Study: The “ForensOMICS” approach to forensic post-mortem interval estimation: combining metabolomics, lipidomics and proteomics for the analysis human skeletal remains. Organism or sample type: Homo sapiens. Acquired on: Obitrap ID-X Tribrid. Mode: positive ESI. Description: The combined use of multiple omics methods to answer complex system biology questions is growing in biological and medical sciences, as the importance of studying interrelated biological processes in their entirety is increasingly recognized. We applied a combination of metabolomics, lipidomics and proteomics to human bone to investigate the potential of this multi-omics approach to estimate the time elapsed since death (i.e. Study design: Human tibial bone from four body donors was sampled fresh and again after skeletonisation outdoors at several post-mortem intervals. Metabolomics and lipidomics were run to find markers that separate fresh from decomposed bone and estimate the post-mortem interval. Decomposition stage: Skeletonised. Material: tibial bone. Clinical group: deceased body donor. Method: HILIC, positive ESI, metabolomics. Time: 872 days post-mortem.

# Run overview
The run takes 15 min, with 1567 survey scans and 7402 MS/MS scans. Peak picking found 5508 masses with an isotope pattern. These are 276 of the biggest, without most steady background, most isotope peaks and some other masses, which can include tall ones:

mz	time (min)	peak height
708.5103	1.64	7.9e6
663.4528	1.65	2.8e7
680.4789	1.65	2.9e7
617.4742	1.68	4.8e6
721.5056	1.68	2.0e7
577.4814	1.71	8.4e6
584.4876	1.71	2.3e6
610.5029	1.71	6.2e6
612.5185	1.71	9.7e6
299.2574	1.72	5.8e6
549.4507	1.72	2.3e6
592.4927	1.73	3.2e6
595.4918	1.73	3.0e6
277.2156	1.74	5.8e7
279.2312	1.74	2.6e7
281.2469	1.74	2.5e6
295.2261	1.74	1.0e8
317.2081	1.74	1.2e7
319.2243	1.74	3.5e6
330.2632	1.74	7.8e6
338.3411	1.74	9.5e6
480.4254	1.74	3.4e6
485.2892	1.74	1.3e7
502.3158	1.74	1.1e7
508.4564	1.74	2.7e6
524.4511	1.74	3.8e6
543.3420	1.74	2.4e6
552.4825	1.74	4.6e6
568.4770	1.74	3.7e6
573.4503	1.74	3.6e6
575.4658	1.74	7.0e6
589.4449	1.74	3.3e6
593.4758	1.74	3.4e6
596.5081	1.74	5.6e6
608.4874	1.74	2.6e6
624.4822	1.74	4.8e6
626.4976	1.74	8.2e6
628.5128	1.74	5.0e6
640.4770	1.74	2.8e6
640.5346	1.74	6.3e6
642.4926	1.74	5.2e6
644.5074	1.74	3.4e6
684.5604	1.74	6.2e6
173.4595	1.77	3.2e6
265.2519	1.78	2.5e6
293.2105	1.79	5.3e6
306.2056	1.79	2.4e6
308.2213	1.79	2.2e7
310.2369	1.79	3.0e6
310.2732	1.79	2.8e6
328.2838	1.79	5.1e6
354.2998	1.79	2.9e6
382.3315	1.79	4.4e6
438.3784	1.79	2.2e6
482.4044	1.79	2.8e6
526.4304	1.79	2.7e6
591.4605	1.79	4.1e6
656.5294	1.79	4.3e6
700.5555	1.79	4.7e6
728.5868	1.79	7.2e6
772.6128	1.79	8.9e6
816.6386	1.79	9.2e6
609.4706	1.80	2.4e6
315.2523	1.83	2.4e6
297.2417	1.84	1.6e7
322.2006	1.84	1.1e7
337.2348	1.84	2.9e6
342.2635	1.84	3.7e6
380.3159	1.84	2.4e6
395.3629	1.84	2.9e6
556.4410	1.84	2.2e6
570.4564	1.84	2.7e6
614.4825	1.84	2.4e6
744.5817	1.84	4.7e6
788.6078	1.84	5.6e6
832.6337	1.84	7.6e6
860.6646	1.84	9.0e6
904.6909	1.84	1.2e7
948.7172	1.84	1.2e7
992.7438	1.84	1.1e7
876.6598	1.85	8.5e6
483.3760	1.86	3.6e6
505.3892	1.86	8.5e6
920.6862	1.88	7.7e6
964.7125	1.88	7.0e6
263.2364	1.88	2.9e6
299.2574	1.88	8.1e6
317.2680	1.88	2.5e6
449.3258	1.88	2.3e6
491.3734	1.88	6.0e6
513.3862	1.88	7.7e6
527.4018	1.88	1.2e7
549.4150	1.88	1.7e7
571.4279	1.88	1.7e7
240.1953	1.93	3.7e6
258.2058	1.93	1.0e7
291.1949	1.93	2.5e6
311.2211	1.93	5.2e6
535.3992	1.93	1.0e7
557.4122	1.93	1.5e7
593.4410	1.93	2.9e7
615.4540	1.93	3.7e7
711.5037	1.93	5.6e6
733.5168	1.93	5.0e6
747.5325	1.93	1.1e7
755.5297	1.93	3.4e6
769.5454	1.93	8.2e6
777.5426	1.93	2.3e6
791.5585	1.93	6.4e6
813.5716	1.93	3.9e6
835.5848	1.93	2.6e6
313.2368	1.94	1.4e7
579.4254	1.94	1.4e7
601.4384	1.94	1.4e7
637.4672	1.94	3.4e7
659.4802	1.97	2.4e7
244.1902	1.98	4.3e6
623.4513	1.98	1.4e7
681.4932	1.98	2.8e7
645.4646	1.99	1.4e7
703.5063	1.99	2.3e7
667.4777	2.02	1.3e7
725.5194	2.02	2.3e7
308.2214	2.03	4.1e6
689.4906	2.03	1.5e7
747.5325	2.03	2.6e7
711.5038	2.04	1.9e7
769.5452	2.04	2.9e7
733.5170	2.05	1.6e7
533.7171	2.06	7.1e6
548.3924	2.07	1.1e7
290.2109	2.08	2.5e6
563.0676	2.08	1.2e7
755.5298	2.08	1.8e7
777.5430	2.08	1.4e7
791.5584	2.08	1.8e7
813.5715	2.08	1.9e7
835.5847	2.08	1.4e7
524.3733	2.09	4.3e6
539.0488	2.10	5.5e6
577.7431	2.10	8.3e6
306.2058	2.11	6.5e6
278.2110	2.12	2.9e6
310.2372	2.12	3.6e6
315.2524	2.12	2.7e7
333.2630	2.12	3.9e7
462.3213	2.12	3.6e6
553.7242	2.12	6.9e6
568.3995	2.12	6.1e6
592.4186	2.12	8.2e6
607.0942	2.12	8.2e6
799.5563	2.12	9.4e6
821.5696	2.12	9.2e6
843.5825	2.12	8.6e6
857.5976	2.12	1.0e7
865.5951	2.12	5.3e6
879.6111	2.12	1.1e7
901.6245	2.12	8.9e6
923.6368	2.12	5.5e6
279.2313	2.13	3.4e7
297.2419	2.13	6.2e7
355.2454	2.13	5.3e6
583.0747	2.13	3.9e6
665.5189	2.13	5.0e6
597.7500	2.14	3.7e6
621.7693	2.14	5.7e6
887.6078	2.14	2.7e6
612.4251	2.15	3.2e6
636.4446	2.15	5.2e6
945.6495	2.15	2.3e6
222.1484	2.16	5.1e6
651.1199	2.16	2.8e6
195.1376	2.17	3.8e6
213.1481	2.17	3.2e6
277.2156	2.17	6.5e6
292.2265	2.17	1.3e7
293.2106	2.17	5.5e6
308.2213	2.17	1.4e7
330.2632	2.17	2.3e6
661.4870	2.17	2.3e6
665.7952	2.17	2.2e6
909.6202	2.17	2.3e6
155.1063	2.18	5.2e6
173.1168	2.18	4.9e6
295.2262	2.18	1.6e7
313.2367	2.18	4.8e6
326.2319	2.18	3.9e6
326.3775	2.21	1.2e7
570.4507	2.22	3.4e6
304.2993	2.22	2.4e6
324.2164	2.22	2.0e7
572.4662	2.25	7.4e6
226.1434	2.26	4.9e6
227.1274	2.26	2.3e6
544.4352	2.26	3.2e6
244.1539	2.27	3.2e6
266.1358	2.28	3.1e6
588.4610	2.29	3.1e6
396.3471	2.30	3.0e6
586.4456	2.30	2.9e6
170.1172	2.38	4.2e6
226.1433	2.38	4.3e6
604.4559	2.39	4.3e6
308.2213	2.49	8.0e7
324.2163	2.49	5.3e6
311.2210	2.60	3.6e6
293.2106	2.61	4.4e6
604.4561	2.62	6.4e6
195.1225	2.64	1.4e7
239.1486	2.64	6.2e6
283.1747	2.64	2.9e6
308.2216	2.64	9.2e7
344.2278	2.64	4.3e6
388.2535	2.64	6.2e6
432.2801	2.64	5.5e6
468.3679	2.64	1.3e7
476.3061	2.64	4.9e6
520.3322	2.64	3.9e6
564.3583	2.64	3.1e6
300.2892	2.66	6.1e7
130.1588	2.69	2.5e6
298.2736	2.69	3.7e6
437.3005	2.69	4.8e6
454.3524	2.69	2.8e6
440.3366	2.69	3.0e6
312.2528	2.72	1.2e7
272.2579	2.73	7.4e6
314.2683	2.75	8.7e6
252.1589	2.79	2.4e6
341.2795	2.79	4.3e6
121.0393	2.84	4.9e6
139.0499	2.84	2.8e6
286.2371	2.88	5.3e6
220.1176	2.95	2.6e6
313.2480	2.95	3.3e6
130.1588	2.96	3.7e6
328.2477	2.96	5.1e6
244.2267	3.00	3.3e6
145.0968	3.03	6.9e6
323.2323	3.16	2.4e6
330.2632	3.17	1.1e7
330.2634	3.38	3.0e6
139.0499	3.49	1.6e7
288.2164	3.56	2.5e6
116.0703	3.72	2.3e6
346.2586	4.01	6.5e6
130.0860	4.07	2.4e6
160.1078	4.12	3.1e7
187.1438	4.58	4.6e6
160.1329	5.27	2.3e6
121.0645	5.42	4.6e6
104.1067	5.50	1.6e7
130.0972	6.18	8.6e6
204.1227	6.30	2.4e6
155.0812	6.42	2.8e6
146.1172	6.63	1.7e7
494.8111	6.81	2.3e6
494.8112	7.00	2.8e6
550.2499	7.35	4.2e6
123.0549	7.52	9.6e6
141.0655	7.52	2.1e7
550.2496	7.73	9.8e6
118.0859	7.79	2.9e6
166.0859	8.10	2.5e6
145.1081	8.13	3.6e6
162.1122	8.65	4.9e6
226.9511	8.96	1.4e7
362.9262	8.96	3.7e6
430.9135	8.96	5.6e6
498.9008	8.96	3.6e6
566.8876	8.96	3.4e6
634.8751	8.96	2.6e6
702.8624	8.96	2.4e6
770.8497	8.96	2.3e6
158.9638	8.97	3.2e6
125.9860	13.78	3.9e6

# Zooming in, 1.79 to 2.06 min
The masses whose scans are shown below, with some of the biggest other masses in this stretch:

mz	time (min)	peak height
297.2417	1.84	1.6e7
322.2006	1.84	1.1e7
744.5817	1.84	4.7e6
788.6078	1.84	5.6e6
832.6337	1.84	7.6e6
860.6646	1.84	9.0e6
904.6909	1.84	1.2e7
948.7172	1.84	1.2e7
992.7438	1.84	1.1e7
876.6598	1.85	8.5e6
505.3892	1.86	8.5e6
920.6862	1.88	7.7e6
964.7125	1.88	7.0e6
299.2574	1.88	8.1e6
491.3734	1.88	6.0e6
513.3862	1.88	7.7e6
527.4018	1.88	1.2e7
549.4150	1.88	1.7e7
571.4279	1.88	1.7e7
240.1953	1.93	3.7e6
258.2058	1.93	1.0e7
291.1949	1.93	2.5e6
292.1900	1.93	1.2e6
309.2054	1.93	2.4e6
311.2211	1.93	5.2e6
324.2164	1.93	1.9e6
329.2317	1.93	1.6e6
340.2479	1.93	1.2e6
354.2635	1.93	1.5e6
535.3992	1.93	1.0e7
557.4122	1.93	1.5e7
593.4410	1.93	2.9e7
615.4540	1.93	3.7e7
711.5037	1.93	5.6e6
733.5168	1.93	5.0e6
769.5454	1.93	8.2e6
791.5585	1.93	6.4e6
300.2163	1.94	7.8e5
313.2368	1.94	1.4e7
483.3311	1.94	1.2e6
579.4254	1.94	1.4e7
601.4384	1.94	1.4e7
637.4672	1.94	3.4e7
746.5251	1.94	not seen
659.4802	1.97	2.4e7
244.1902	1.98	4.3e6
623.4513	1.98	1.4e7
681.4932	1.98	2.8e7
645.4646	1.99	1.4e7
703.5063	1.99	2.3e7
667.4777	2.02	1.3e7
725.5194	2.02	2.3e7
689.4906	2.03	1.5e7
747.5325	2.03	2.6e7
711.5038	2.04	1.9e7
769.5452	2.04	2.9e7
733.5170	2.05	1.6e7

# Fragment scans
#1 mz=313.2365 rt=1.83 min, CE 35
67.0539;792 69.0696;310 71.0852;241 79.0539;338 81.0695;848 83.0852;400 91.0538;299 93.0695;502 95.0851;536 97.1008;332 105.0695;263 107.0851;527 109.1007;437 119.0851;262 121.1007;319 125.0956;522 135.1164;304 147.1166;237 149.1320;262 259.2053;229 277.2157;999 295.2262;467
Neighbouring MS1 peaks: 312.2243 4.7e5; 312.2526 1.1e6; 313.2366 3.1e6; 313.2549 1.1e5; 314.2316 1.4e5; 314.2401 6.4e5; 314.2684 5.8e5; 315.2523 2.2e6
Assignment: The ion is C18H33O4+. (p = 1.00).
Peak assignments:
- 295.2262 C18H31O3+ (loss of H2O)
- 277.2157 C18H29O2+ (loss of 2 H2O)
- 259.2053 C18H27O+ (loss of 3 H2O)
- 149.1320 C11H17+ (loss of C7H16O4)
- 147.1166 C11H15+
- 135.1164 C10H15+ (loss of C8H18O4)
- 125.0956 C8H13O+ (loss of C10H20O3)
- 121.1007 C9H13+ (loss of C9H20O4)
- 119.0851 C9H11+
- 109.1007 C8H13+
- 107.0851 C8H11+
- 105.0695 C8H9+
- 97.1008 C7H13+
- 95.0851 C7H11+
- 93.0695 C7H9+
- 91.0538 C7H7+
- 83.0852 C6H11+
- 81.0695 C6H9+
- 79.0539 C6H7+
- 71.0852 C5H11+
- 69.0696 C5H9+
- 67.0539 C5H7+

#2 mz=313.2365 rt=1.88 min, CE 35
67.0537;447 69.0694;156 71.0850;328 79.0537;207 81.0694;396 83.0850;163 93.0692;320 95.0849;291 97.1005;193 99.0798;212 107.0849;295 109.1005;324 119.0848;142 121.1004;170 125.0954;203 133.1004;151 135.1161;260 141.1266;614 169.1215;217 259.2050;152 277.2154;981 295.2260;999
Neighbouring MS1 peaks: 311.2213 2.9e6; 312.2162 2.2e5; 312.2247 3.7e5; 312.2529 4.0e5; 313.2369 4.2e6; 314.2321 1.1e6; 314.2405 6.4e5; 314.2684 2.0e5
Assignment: The ion is C18H33O4+. (p = 1.00).
Peak assignments:
- 295.2260 C18H31O3+ (loss of H2O)
- 277.2154 C18H29O2+ (loss of 2 H2O)
- 259.2050 C18H27O+ (loss of 3 H2O)
- 169.1215 C10H17O2+ (loss of C8H16O2)
- 141.1266 C9H17O+ (loss of C9H16O3)
- 135.1161 C10H15+ (loss of C8H18O4)
- 133.1004 C10H13+
- 125.0954 C8H13O+ (loss of C10H20O3)
- 121.1004 C9H13+ (loss of C9H20O4)
- 119.0848 C9H11+
- 109.1005 C8H13+
- 107.0849 C8H11+
- 99.0798 C6H11O+
- 97.1005 C7H13+
- 95.0849 C7H11+
- 93.0692 C7H9+
- 83.0850 C6H11+
- 81.0694 C6H9+
- 79.0537 C6H7+
- 71.0850 C5H11+
- 69.0694 C5H9+
- 67.0537 C5H7+

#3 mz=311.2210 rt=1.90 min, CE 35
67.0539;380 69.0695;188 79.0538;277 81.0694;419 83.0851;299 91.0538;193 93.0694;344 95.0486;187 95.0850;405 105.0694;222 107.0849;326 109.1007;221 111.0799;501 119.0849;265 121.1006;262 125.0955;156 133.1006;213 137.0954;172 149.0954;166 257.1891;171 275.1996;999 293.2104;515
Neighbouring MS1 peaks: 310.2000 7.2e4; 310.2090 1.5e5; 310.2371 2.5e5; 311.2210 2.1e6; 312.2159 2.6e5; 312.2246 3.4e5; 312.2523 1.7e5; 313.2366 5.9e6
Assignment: The ion is C18H31O4+. (p = 1.00).
Peak assignments:
- 293.2104 C18H29O3+ (loss of H2O)
- 275.1996 C18H27O2+ (loss of 2 H2O)
- 257.1891 C18H25O+ (loss of 3 H2O)
- 149.0954 C10H13O+ (loss of C8H18O3)
- 137.0954 C9H13O+ (loss of C9H18O3)
- 133.1006 C10H13+ (loss of C8H18O4)
- 125.0955 C8H13O+ (loss of C10H18O3)
- 121.1006 C9H13+ (loss of C9H18O4)
- 119.0849 C9H11+ (loss of C9H20O4)
- 111.0799 C7H11O+
- 109.1007 C8H13+
- 107.0849 C8H11+
- 105.0694 C8H9+
- 95.0850 C7H11+
- 95.0486 C6H7O+
- 93.0694 C7H9+
- 91.0538 C7H7+
- 83.0851 C6H11+
- 81.0694 C6H9+
- 79.0538 C6H7+
- 69.0695 C5H9+
- 67.0539 C5H7+

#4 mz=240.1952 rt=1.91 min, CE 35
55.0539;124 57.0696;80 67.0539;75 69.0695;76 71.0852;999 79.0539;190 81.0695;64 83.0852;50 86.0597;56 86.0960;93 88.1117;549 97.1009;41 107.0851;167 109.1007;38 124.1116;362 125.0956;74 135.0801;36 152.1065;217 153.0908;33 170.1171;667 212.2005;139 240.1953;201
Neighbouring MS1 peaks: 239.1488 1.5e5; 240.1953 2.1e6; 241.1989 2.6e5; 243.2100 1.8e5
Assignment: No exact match. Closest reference: 3-hydroxynonanoyl amylamine, CCCCCCC(O)CC(=O)NCCCCC ([M+H-H2O]+ 226.2165), shifted by +13.9793 (+O -H2). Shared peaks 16, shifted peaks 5. Ion formula C14H26NO2+. The formula is firmer than the structure.
Peak assignments:
- 240.1953 precursor
- 170.1171 C9H16NO2+ (loss of C5H10)
- 153.0908 C9H13O2+ (loss of C5H13N)
- 125.0956 C8H13O+ (loss of C6H13NO)
- 107.0851 C8H11+ (loss of C6H15NO2)
- 97.1009 C7H13+ (loss of C7H13NO2)
- 88.1117 C5H14N+ (loss of C9H12O2)
- 86.0597 C4H8NO+ (loss of C10H18O)
- 83.0852 C6H11+ (loss of C8H15NO2)
- 81.0695 C6H9+ (loss of C8H17NO2)
- 79.0539 C6H7+ (loss of C8H19NO2)
- 71.0852 C5H11+ (loss of C9H15NO2)
- 69.0695 C5H9+ (loss of C9H17NO2)
- 67.0539 C5H7+ (loss of C9H19NO2)
- 57.0696 C4H9+ (loss of C10H17NO2)
- 55.0539 C4H7+ (loss of C10H19NO2)

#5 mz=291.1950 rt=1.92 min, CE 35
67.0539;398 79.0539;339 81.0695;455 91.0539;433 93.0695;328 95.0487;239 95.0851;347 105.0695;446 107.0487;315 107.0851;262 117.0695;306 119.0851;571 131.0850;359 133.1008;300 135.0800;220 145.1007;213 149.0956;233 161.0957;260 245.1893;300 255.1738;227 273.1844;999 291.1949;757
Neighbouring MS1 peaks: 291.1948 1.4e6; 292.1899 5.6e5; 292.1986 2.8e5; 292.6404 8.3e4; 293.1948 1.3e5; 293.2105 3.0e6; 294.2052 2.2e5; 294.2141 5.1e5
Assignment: Level 3: related to the [M+H-H2O]+ ion of Prostaglandin A1, CCCCCC(O)C=CC1C=CC(=O)C1CCCCCCC(=O)O, with -C2H4 (-28.0313 Da). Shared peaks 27, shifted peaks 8. That gives C18H27O3+. The link is tentative.
Peak assignments:
- 291.1949 precursor
- 273.1844 C18H25O2+ (loss of H2O)
- 255.1738 C18H23O+ (loss of 2 H2O)
- 245.1893 C17H25O+ (loss of CH2O2)
- 161.0957 C11H13O+ (loss of C7H14O2)
- 145.1007 C11H13+ (loss of C7H14O3)
- 135.0800 C9H11O+ (loss of C9H16O2)
- 133.1008 C10H13+ (loss of C8H14O3)
- 131.0850 C10H11+ (loss of C8H16O3)
- 119.0851 C9H11+ (loss of C9H16O3)
- 117.0695 C9H9+ (loss of C9H18O3)
- 107.0851 C8H11+ (loss of C10H16O3)
- 107.0487 C7H7O+ (loss of C11H20O2)
- 105.0695 C8H9+ (loss of C10H18O3)
- 95.0851 C7H11+ (loss of C11H16O3)
- 95.0487 C6H7O+ (loss of C12H20O2)
- 93.0695 C7H9+ (loss of C11H18O3)
- 91.0539 C7H7+
- 81.0695 C6H9+
- 79.0539 C6H7+
- 67.0539 C5H7+

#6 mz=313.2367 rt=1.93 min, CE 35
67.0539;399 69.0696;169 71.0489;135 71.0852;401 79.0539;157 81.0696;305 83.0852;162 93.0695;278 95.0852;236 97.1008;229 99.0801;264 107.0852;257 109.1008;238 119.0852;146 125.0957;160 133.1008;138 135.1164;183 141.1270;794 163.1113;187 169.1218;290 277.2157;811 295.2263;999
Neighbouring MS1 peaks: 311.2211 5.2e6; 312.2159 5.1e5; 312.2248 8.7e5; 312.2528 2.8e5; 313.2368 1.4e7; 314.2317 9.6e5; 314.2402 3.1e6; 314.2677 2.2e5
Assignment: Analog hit: FA 18:2;O3 | [M+H-H2O]+ | delta +2.0157 | +H2. 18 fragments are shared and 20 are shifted. Ion formula C18H33O4+. Probably two more hydrogens (a reduced form); the site is not known. The formula is firmer than the structure.
Peak assignments:
- 295.2263 C18H31O3+ (loss of H2O)
- 277.2157 C18H29O2+ (loss of 2 H2O)
- 163.1113 C11H15O+
- 135.1164 C10H15+ (loss of C8H18O4)
- 133.1008 C10H13+
- 125.0957 C8H13O+ (loss of C10H20O3)
- 119.0852 C9H11+
- 109.1008 C8H13+
- 107.0852 C8H11+
- 99.0801 C6H11O+
- 97.1008 C7H13+
- 95.0852 C7H11+
- 93.0695 C7H9+
- 83.0852 C6H11+
- 81.0696 C6H9+
- 79.0539 C6H7+
- 71.0852 C5H11+
- 69.0696 C5H9+
- 67.0539 C5H7+

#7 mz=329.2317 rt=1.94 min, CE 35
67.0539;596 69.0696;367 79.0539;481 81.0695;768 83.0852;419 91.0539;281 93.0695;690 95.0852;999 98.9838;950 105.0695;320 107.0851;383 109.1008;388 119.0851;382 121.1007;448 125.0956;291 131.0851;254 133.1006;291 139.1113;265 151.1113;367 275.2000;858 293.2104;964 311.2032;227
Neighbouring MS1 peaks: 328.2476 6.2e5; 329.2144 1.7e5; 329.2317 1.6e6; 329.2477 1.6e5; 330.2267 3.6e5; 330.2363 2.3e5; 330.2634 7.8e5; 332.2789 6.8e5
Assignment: The ion is C18H33O5+. (p = 1.00).
Peak assignments:
- 293.2104 C18H29O3+ (loss of 2 H2O)
- 275.2000 C18H27O2+ (loss of 3 H2O)
- 151.1113 C10H15O+ (loss of C8H18O4)
- 139.1113 C9H15O+ (loss of C9H18O4)
- 133.1006 C10H13+
- 131.0851 C10H11+
- 125.0956 C8H13O+
- 121.1007 C9H13+
- 119.0851 C9H11+
- 109.1008 C8H13+
- 107.0851 C8H11+
- 105.0695 C8H9+
- 95.0852 C7H11+
- 93.0695 C7H9+
- 91.0539 C7H7+
- 83.0852 C6H11+
- 81.0695 C6H9+
- 79.0539 C6H7+
- 69.0696 C5H9+
- 67.0539 C5H7+

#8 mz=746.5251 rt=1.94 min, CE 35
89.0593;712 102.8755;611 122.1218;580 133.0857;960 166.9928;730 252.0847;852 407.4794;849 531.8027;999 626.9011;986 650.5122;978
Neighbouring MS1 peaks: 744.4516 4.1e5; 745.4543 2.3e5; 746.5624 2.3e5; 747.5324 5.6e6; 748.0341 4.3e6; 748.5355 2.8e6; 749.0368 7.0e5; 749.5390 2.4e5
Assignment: The ion is C36H76NO14+. This scan alone may not settle the call. Some main peaks are unassigned, so the spectrum may be mixed.

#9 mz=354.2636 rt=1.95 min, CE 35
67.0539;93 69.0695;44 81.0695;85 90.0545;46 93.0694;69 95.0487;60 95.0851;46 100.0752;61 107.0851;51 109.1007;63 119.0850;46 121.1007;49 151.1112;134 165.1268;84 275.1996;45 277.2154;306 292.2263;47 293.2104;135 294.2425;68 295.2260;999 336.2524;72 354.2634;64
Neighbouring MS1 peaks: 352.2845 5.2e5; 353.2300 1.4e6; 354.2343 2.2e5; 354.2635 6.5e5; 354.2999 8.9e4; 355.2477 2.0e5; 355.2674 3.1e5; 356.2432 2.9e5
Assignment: The ion is C20H36NO4+. (p = 0.99).
Peak assignments:
- 354.2634 precursor
- 336.2524 C20H34NO3+ (loss of H2O)
- 295.2260 C18H31O3+ (loss of C2H5NO)
- 294.2425 C18H32NO2+ (loss of C2H4O2)
- 293.2104 C18H29O3+ (loss of C2H7NO)
- 292.2263 C18H30NO2+ (loss of C2H6O2)
- 277.2154 C18H29O2+ (loss of C2H7NO2)
- 275.1996 C18H27O2+
- 165.1268 C11H17O+ (loss of C9H19NO3)
- 151.1112 C10H15O+
- 121.1007 C9H13+
- 119.0850 C9H11+
- 109.1007 C8H13+
- 107.0851 C8H11+
- 100.0752 C5H10NO+
- 95.0851 C7H11+
- 95.0487 C6H7O+
- 93.0694 C7H9+
- 90.0545 C3H8NO2+
- 81.0695 C6H9+
- 69.0695 C5H9+
- 67.0539 C5H7+

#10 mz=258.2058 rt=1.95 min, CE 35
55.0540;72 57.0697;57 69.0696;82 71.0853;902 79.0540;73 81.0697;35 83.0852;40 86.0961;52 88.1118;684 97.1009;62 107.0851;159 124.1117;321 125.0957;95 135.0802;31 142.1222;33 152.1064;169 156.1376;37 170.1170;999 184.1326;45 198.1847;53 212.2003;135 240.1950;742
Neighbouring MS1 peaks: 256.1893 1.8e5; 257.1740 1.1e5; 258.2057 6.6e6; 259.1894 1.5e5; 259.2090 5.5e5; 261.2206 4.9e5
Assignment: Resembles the [M+H]+ spectrum of 3-hydroxynonanoyl amylamine (CCCCCCC(O)CC(=O)NCCCCC, m/z 244.2271); the precursor differs by +O -H2. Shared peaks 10, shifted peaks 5. Likely C14H27NO3, observed as [M+H]+. Treat the relationship as a lead only.
Peak assignments:
- 240.1950 C14H26NO2+ (loss of H2O)
- 198.1847 C12H24NO+ (loss of C2H4O2)
- 184.1326 C10H18NO2+ (loss of C4H10O)
- 170.1170 C9H16NO2+ (loss of C5H12O)
- 156.1376 C9H18NO+ (loss of C5H10O2)
- 142.1222 C8H16NO+ (loss of C6H12O2)
- 135.0802 C9H11O+
- 97.1009 C7H13+ (loss of C7H15NO3)
- 88.1118 C5H14N+ (loss of C9H14O3)
- 81.0697 C6H9+ (loss of C8H19NO3)
- 71.0853 C5H11+ (loss of C9H17NO3)
- 69.0696 C5H9+ (loss of C9H19NO3)
- 57.0697 C4H9+
- 55.0540 C4H7+

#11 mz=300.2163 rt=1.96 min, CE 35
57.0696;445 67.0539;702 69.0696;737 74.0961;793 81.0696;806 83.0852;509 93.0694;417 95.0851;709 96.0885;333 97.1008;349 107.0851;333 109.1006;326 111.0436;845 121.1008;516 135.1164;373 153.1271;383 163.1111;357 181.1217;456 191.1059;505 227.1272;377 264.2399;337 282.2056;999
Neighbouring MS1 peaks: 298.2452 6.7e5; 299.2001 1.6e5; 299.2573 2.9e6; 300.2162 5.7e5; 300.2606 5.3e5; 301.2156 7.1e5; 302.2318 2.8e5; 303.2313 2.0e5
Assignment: The ion is C16H30NO4+. (p = 1.00).
Peak assignments:
- 282.2056 C16H28NO3+ (loss of H2O)
- 227.1272 C12H19O4+ (loss of C4H11N)
- 181.1217 C11H17O2+ (loss of C5H13NO2)
- 163.1111 C11H15O+
- 153.1271 C10H17O+ (loss of C6H13NO3)
- 135.1164 C10H15+ (loss of C6H15NO4)
- 121.1008 C9H13+ (loss of C7H17NO4)
- 111.0436 C6H7O2+ (loss of C10H23NO2)
- 109.1006 C8H13+ (loss of C8H17NO4)
- 107.0851 C8H11+ (loss of C8H19NO4)
- 97.1008 C7H13+
- 95.0851 C7H11+
- 93.0694 C7H9+
- 83.0852 C6H11+
- 81.0696 C6H9+
- 74.0961 C4H12N+
- 69.0696 C5H9+
- 67.0539 C5H7+
- 57.0696 C4H9+

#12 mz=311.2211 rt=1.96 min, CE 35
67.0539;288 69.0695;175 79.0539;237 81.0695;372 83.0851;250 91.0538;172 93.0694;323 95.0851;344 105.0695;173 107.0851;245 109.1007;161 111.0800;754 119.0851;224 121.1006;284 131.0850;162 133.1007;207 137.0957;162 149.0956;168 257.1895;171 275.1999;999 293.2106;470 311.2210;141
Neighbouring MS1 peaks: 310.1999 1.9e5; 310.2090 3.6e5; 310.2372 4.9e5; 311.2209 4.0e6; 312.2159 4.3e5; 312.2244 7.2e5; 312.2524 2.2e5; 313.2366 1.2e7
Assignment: The ion is C18H31O4+. (p = 1.00).
Peak assignments:
- 311.2210 precursor
- 293.2106 C18H29O3+ (loss of H2O)
- 275.1999 C18H27O2+ (loss of 2 H2O)
- 257.1895 C18H25O+ (loss of 3 H2O)
- 149.0956 C10H13O+ (loss of C8H18O3)
- 137.0957 C9H13O+ (loss of C9H18O3)
- 133.1007 C10H13+ (loss of C8H18O4)
- 131.0850 C10H11+
- 121.1006 C9H13+ (loss of C9H18O4)
- 119.0851 C9H11+ (loss of C9H20O4)
- 111.0800 C7H11O+
- 109.1007 C8H13+
- 107.0851 C8H11+
- 105.0695 C8H9+
- 95.0851 C7H11+
- 93.0694 C7H9+
- 91.0538 C7H7+
- 83.0851 C6H11+
- 81.0695 C6H9+
- 79.0539 C6H7+
- 69.0695 C5H9+
- 67.0539 C5H7+

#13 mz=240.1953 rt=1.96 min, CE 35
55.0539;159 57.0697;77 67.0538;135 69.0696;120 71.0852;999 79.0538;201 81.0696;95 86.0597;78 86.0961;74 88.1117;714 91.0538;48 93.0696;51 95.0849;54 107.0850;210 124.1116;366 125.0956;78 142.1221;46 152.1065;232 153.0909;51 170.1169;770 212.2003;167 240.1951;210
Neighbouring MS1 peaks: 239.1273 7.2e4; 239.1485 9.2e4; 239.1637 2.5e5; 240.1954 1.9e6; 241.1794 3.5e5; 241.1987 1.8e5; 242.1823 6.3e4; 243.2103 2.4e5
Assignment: Appears at about the same time as scan 10, and together they fit one molecule, C14H27NO3, as [M+H]+ there and [M+H-H2O]+ here. That would make the ion C14H26NO2+.
Peak assignments:
- 240.1951 precursor
- 170.1169 C9H16NO2+ (loss of C5H10)
- 153.0909 C9H13O2+ (loss of C5H13N)
- 142.1221 C8H16NO+ (loss of C6H10O)
- 125.0956 C8H13O+ (loss of C6H13NO)
- 107.0850 C8H11+ (loss of C6H15NO2)
- 95.0849 C7H11+ (loss of C7H15NO2)
- 93.0696 C7H9+ (loss of C7H17NO2)
- 88.1117 C5H14N+ (loss of C9H12O2)
- 86.0597 C4H8NO+ (loss of C10H18O)
- 81.0696 C6H9+ (loss of C8H17NO2)
- 79.0538 C6H7+ (loss of C8H19NO2)
- 71.0852 C5H11+ (loss of C9H15NO2)
- 69.0696 C5H9+ (loss of C9H17NO2)
- 67.0538 C5H7+ (loss of C9H19NO2)
- 57.0697 C4H9+ (loss of C10H17NO2)
- 55.0539 C4H7+ (loss of C10H19NO2)

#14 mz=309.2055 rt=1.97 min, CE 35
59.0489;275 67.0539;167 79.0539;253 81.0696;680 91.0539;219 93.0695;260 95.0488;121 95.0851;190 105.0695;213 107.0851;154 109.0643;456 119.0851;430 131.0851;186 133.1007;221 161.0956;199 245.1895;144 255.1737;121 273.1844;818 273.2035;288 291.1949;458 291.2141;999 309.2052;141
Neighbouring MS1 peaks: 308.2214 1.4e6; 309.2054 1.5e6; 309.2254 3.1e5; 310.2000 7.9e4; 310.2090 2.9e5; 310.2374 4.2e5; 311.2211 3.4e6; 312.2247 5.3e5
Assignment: The ion is C18H29O4+. (p = 1.00).
Peak assignments:
- 309.2052 precursor
- 291.1949 C18H27O3+ (loss of H2O)
- 273.1844 C18H25O2+ (loss of 2 H2O)
- 255.1737 C18H23O+ (loss of 3 H2O)
- 245.1895 C17H25O+ (loss of CH2O2 + H2O)
- 161.0956 C11H13O+ (loss of C7H16O3)
- 133.1007 C10H13+ (loss of C8H16O4)
- 131.0851 C10H11+ (loss of C8H18O4)
- 119.0851 C9H11+ (loss of C9H18O4)
- 109.0643 C7H9O+
- 107.0851 C8H11+
- 105.0695 C8H9+
- 95.0851 C7H11+
- 95.0488 C6H7O+
- 93.0695 C7H9+
- 91.0539 C7H7+
- 81.0696 C6H9+
- 79.0539 C6H7+
- 67.0539 C5H7+
- 59.0489 C3H7O+

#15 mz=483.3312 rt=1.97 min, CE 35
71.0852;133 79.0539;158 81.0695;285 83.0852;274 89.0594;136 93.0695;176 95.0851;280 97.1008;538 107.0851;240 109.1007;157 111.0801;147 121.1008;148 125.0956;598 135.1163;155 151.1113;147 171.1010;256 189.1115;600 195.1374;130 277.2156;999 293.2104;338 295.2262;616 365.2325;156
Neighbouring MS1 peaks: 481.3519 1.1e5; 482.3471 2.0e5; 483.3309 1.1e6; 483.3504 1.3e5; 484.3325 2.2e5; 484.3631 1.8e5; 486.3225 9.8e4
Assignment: Tentative composition C27H47O7+. This spectrum alone may not be enough to confirm it. (p = 0.80).
Peak assignments:
- 295.2262 C18H31O3+ (loss of C9H16O4)
- 293.2104 C18H29O3+ (loss of C9H18O4)
- 277.2156 C18H29O2+
- 195.1374 C12H19O2+
- 189.1115 C9H17O4+
- 171.1010 C9H15O3+
- 151.1113 C10H15O+
- 135.1163 C10H15+
- 125.0956 C8H13O+
- 121.1008 C9H13+
- 111.0801 C7H11O+
- 109.1007 C8H13+
- 107.0851 C8H11+
- 97.1008 C7H13+
- 95.0851 C7H11+
- 93.0695 C7H9+
- 83.0852 C6H11+
- 81.0695 C6H9+
- 79.0539 C6H7+
- 71.0852 C5H11+

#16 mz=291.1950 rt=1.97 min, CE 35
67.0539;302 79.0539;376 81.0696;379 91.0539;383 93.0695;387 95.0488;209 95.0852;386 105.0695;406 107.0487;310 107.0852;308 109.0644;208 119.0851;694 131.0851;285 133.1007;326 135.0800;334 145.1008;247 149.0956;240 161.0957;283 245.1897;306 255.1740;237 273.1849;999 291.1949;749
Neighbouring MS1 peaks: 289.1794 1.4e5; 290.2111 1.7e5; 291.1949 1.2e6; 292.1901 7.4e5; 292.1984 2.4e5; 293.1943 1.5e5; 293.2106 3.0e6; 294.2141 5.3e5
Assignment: Appears at about the same time as scan 14, whose fragments include this mass, so it may be a piece formed before the scan. Going by this scan only: The ion is C18H27O3+. (p = 1.00).
Peak assignments:
- 291.1949 precursor
- 273.1849 C18H25O2+ (loss of H2O)
- 255.1740 C18H23O+ (loss of 2 H2O)
- 245.1897 C17H25O+ (loss of CH2O2)
- 161.0957 C11H13O+ (loss of C7H14O2)
- 149.0956 C10H13O+ (loss of C8H14O2)
- 145.1008 C11H13+ (loss of C7H14O3)
- 135.0800 C9H11O+ (loss of C9H16O2)
- 133.1007 C10H13+ (loss of C8H14O3)
- 131.0851 C10H11+ (loss of C8H16O3)
- 119.0851 C9H11+ (loss of C9H16O3)
- 109.0644 C7H9O+ (loss of C11H18O2)
- 107.0852 C8H11+ (loss of C10H16O3)
- 107.0487 C7H7O+ (loss of C11H20O2)
- 105.0695 C8H9+ (loss of C10H18O3)
- 95.0852 C7H11+ (loss of C11H16O3)
- 95.0488 C6H7O+ (loss of C12H20O2)
- 93.0695 C7H9+ (loss of C11H18O3)
- 91.0539 C7H7+
- 81.0696 C6H9+
- 79.0539 C6H7+
- 67.0539 C5H7+

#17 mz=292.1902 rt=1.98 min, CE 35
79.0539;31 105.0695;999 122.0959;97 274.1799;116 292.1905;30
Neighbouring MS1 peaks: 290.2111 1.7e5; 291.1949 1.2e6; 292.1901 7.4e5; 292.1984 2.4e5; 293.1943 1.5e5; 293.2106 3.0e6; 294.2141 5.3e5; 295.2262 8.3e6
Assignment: Ion C17H26NO3+, likely [M+H]+ of C17H25NO3; structure open. (p = 0.93).
Peak assignments:
- 292.1905 precursor
- 274.1799 C17H24NO2+ (loss of H2O)
- 122.0959 C8H12N+ (loss of C9H14O3)
- 105.0695 C8H9+ (loss of C9H17NO3)
Possible structures for C17H25NO3 [M+H]+ (probability):
- 9-oxo-9-(2-phenylethylamino)nonanoic acid, O=C(O)CCCCCCCC(=O)NCCc1ccccc1 (in silico) 21%
- 9-hydroxy-8-oxo-N-(2-phenylethyl)nonanamide, O=C(CO)CCCCCCC(=O)NCCc1ccccc1 5%
- none of these 74%

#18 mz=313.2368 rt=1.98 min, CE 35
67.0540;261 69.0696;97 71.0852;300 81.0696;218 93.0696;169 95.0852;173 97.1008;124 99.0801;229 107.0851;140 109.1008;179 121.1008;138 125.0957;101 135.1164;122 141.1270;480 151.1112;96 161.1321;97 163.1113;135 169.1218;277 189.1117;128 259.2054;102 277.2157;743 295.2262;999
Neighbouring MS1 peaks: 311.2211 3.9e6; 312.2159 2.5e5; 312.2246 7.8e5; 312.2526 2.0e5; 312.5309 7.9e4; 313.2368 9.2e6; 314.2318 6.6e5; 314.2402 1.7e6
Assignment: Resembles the [M+H-H2O]+ spectrum of FA 18:2;O3 (m/z 311.2217); the precursor differs by +H2. (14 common, 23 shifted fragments) That gives C18H33O4+. The formula is firmer than the structure.
Peak assignments:
- 295.2262 C18H31O3+ (loss of H2O)
- 277.2157 C18H29O2+ (loss of 2 H2O)
- 259.2054 C18H27O+ (loss of 3 H2O)
- 163.1113 C11H15O+
- 161.1321 C12H17+
- 151.1112 C10H15O+ (loss of C8H18O3)
- 135.1164 C10H15+ (loss of C8H18O4)
- 125.0957 C8H13O+ (loss of C10H20O3)
- 121.1008 C9H13+ (loss of C9H20O4)
- 109.1008 C8H13+
- 107.0851 C8H11+
- 99.0801 C6H11O+
- 97.1008 C7H13+
- 95.0852 C7H11+
- 93.0696 C7H9+
- 81.0696 C6H9+
- 71.0852 C5H11+
- 69.0696 C5H9+
- 67.0540 C5H7+

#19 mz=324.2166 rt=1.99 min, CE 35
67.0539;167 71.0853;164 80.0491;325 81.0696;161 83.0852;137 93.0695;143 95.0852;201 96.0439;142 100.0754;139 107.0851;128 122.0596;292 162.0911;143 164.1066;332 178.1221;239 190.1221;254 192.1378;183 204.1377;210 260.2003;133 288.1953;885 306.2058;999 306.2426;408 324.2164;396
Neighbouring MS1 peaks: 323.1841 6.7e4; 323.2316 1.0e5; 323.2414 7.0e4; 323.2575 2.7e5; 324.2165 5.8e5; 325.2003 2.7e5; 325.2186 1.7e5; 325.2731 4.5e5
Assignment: Ion C18H30NO4+, likely [M+H]+ of C18H29NO4; structure open. (p = 0.99).
Peak assignments:
- 324.2164 precursor
- 306.2058 C18H28NO3+ (loss of H2O)
- 288.1953 C18H26NO2+ (loss of 2 H2O)
- 260.2003 C17H26NO+ (loss of CH2O2 + H2O)
- 204.1377 C13H18NO+ (loss of C5H12O3)
- 192.1378 C12H18NO+ (loss of C6H12O3)
- 190.1221 C12H16NO+ (loss of C6H14O3)
- 178.1221 C11H16NO+ (loss of C7H14O3)
- 164.1066 C10H14NO+ (loss of C8H16O3)
- 162.0911 C10H12NO+ (loss of C8H18O3)
- 122.0596 C7H8NO+
- 107.0851 C8H11+
- 100.0754 C5H10NO+
- 96.0439 C5H6NO+
- 95.0852 C7H11+
- 93.0695 C7H9+
- 83.0852 C6H11+
- 81.0696 C6H9+
- 80.0491 C5H6N+
- 71.0853 C5H11+
- 67.0539 C5H7+
Possible structures for C18H29NO4 [M+H]+ (probability):
- CCCCCC(O)C=Cc1ocnc1CCCCCCC(=O)O 32%
- 8-[1-(5-carboxypentyl)pyrrol-2-yl]octanoic acid, O=C(O)CCCCCCCc1cccn1CCCCCC(=O)O 5%
- none of these 63%

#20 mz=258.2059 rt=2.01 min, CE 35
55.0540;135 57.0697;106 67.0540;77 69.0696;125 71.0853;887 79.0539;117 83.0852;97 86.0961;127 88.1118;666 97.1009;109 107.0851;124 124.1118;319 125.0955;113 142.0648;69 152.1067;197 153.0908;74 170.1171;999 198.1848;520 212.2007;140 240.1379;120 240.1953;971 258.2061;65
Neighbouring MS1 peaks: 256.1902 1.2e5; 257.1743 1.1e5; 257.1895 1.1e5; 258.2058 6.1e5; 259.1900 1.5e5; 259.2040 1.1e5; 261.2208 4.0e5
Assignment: Ion C14H28NO3+, likely [M+H]+ of C14H27NO3; structure open. (p = 0.99). Class: Fatty Acyls.
Peak assignments:
- 258.2061 precursor
- 240.1953 C14H26NO2+ (loss of H2O)
- 212.2007 C13H26NO+ (loss of CH2O2)
- 198.1848 C12H24NO+ (loss of C2H4O2)
- 170.1171 C9H16NO2+ (loss of C5H12O)
- 125.0955 C8H13O+ (loss of C6H15NO2)
- 124.1118 C8H14N+ (loss of C6H14O3)
- 107.0851 C8H11+
- 97.1009 C7H13+ (loss of C7H15NO3)
- 88.1118 C5H14N+ (loss of C9H14O3)
- 86.0961 C5H12N+ (loss of C9H16O3)
- 83.0852 C6H11+ (loss of C8H17NO3)
- 79.0539 C6H7+
- 71.0853 C5H11+ (loss of C9H17NO3)
- 69.0696 C5H9+ (loss of C9H19NO3)
- 67.0540 C5H7+ (loss of C9H21NO3)
- 57.0697 C4H9+
- 55.0540 C4H7+
Possible structures for C14H27NO3 [M+H]+ (probability):
- 9-oxo-9-(pentylamino)nonanoic acid, CCCCCNC(=O)CCCCCCCC(=O)O 20%
- CCC(C)CNC(=O)CCCCCCCC(=O)O (in silico) 4%
- none of these 76%

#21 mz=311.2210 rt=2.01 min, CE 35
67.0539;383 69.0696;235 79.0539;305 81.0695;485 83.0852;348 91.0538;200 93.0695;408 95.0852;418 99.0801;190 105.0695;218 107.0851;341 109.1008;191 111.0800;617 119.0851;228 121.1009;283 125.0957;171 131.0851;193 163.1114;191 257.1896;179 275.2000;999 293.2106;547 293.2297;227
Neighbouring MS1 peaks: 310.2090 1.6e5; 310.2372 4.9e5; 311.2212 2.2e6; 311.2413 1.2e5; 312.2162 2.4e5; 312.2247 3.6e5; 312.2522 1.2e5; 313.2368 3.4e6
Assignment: The ion is C18H31O4+. (p = 1.00).
Peak assignments:
- 293.2106 C18H29O3+ (loss of H2O)
- 275.2000 C18H27O2+ (loss of 2 H2O)
- 257.1896 C18H25O+ (loss of 3 H2O)
- 163.1114 C11H15O+ (loss of C7H16O3)
- 131.0851 C10H11+
- 125.0957 C8H13O+ (loss of C10H18O3)
- 121.1009 C9H13+ (loss of C9H18O4)
- 119.0851 C9H11+ (loss of C9H20O4)
- 111.0800 C7H11O+
- 109.1008 C8H13+
- 107.0851 C8H11+
- 105.0695 C8H9+
- 99.0801 C6H11O+
- 95.0852 C7H11+
- 93.0695 C7H9+
- 91.0538 C7H7+
- 83.0852 C6H11+
- 81.0695 C6H9+
- 79.0539 C6H7+
- 69.0696 C5H9+
- 67.0539 C5H7+

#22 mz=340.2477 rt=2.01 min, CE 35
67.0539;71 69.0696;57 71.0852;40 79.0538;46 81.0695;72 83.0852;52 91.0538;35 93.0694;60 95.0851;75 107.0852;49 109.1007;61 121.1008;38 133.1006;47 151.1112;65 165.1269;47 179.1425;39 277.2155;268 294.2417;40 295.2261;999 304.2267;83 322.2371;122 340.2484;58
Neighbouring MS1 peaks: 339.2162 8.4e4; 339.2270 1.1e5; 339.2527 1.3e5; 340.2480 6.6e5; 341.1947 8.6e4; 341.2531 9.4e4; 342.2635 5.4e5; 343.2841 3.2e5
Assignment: The ion is C19H34NO4+. (p = 0.99).
Peak assignments:
- 340.2484 precursor
- 322.2371 C19H32NO3+ (loss of H2O)
- 304.2267 C19H30NO2+ (loss of 2 H2O)
- 295.2261 C18H31O3+ (loss of CH3NO)
- 294.2417 C18H32NO2+ (loss of CH2O2)
- 277.2155 C18H29O2+ (loss of CH5NO2)
- 165.1269 C11H17O+ (loss of C8H17NO3)
- 151.1112 C10H15O+ (loss of C9H19NO3)
- 133.1006 C10H13+
- 109.1007 C8H13+
- 107.0852 C8H11+
- 95.0851 C7H11+
- 93.0694 C7H9+
- 83.0852 C6H11+
- 81.0695 C6H9+
- 79.0538 C6H7+
- 69.0696 C5H9+
- 67.0539 C5H7+

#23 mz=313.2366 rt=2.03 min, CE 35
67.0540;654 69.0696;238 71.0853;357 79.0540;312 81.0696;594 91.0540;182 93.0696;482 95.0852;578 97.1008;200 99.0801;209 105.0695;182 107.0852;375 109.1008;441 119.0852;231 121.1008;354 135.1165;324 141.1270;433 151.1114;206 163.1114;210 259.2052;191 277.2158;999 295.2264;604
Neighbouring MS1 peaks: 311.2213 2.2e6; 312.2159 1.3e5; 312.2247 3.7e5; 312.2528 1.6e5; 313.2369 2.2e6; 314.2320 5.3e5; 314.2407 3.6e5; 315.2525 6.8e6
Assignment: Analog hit: FA 18:2;O3 | [M+H-H2O]+ | delta +2.0157 | +H2. 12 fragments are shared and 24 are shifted. Ion formula C18H33O4+. Suggests two more hydrogens (a reduced form). Treat the relationship as a lead only.
Peak assignments:
- 295.2264 C18H31O3+ (loss of H2O)
- 277.2158 C18H29O2+ (loss of 2 H2O)
- 259.2052 C18H27O+ (loss of 3 H2O)
- 163.1114 C11H15O+
- 151.1114 C10H15O+ (loss of C8H18O3)
- 135.1165 C10H15+ (loss of C8H18O4)
- 121.1008 C9H13+ (loss of C9H20O4)
- 119.0852 C9H11+
- 109.1008 C8H13+
- 107.0852 C8H11+
- 105.0695 C8H9+
- 99.0801 C6H11O+
- 97.1008 C7H13+
- 95.0852 C7H11+
- 93.0696 C7H9+
- 91.0540 C7H7+
- 81.0696 C6H9+
- 79.0540 C6H7+
- 71.0853 C5H11+
- 69.0696 C5H9+
- 67.0540 C5H7+

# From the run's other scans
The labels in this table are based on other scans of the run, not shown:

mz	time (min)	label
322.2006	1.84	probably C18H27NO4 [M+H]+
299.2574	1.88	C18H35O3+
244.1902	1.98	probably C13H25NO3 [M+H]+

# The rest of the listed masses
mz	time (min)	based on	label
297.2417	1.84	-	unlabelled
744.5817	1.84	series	likely a PEG-type polymer or detergent, in a series with steps of C2H4O
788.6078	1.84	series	likely a PEG-type polymer or detergent, in a series with steps of C2H4O
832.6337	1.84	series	likely a PEG-type polymer or detergent, in a series with steps of C2H4O
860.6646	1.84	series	likely a PEG-type polymer or detergent, in a series with steps of C2H4O
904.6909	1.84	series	likely a PEG-type polymer or detergent, in a series with steps of C2H4O
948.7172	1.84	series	likely a PEG-type polymer or detergent, in a series with steps of C2H4O
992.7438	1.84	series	likely a PEG-type polymer or detergent, in a series with steps of C2H4O
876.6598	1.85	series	likely a PEG-type polymer or detergent, in a series with steps of C2H4O
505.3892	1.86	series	likely a PEG-type polymer or detergent, in a series with steps of C2H4O
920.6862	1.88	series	likely a PEG-type polymer or detergent, in a series with steps of C2H4O
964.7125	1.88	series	likely a PEG-type polymer or detergent, in a series with steps of C2H4O
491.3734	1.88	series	likely a PEG-type polymer or detergent, in a series with steps of C2H4O
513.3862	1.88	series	likely a PEG-type polymer or detergent, in a series with steps of C2H4O
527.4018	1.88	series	likely a PEG-type polymer or detergent, in a series with steps of C2H4O
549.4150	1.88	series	likely a PEG-type polymer or detergent, in a series with steps of C2H4O
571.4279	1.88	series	likely a PEG-type polymer or detergent, in a series with steps of C2H4O
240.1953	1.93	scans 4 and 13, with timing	probably [M+H-H2O]+ of the molecule that gives 258.2058 (C14H27NO3)
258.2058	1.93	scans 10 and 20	probably C14H27NO3 [M+H]+
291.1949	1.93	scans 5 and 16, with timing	C18H27O3+, probably an in-source fragment of the molecule that gives 309.2054 (C18H29O4+)
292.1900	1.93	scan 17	probably C17H25NO3 [M+H]+
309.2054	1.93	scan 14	C18H29O4+
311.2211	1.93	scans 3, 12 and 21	C18H31O4+, in a PEG-type series, so probably a contaminant
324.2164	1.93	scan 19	probably C18H29NO4 [M+H]+, in a PEG-type series, so probably a contaminant
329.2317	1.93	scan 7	C18H33O5+
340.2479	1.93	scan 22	C19H34NO4+
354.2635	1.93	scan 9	C20H36NO4+
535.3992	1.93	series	likely a PEG-type polymer or detergent, in a series with steps of C2H4O
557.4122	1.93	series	likely a PEG-type polymer or detergent, in a series with steps of C2H4O
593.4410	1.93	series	likely a PEG-type polymer or detergent, in a series with steps of C2H4O
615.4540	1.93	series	likely a PEG-type polymer or detergent, in a series with steps of C2H4O
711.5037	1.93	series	likely a PEG-type polymer or detergent, in a series with steps of C2H4O
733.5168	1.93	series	likely a PEG-type polymer or detergent, in a series with steps of C2H4O
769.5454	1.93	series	likely a PEG-type polymer or detergent, in a series with steps of C2H4O
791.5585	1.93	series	likely a PEG-type polymer or detergent, in a series with steps of C2H4O
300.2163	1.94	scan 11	C16H30NO4+, in a PEG-type series, so probably a contaminant
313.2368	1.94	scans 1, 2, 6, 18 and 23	C18H33O4+
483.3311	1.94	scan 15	tentatively C27H47O7+
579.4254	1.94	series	likely a PEG-type polymer or detergent, in a series with steps of C2H4O
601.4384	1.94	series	likely a PEG-type polymer or detergent, in a series with steps of C2H4O
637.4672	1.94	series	likely a PEG-type polymer or detergent, in a series with steps of C2H4O
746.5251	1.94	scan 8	probably C36H76NO14+ (the spectrum may be mixed) (not in the survey scan, so doubtful)
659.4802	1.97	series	likely a PEG-type polymer or detergent, in a series with steps of C2H4O
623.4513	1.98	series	likely a PEG-type polymer or detergent, in a series with steps of C2H4O
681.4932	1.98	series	likely a PEG-type polymer or detergent, in a series with steps of C2H4O
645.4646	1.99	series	likely a PEG-type polymer or detergent, in a series with steps of C2H4O
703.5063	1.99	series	likely a PEG-type polymer or detergent, in a series with steps of C2H4O
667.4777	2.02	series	likely a PEG-type polymer or detergent, in a series with steps of C2H4O
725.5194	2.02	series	likely a PEG-type polymer or detergent, in a series with steps of C2H4O
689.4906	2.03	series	likely a PEG-type polymer or detergent, in a series with steps of C2H4O
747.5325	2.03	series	likely a PEG-type polymer or detergent, in a series with steps of C2H4O
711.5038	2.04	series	likely a PEG-type polymer or detergent, in a series with steps of C2H4O
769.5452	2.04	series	likely a PEG-type polymer or detergent, in a series with steps of C2H4O
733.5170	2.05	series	likely a PEG-type polymer or detergent, in a series with steps of C2H4O

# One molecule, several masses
- At 1.93 min, 2 masses probably come from one molecule, C14H27NO3: 258.2058 [M+H]+ and 240.1953 [M+H-H2O]+.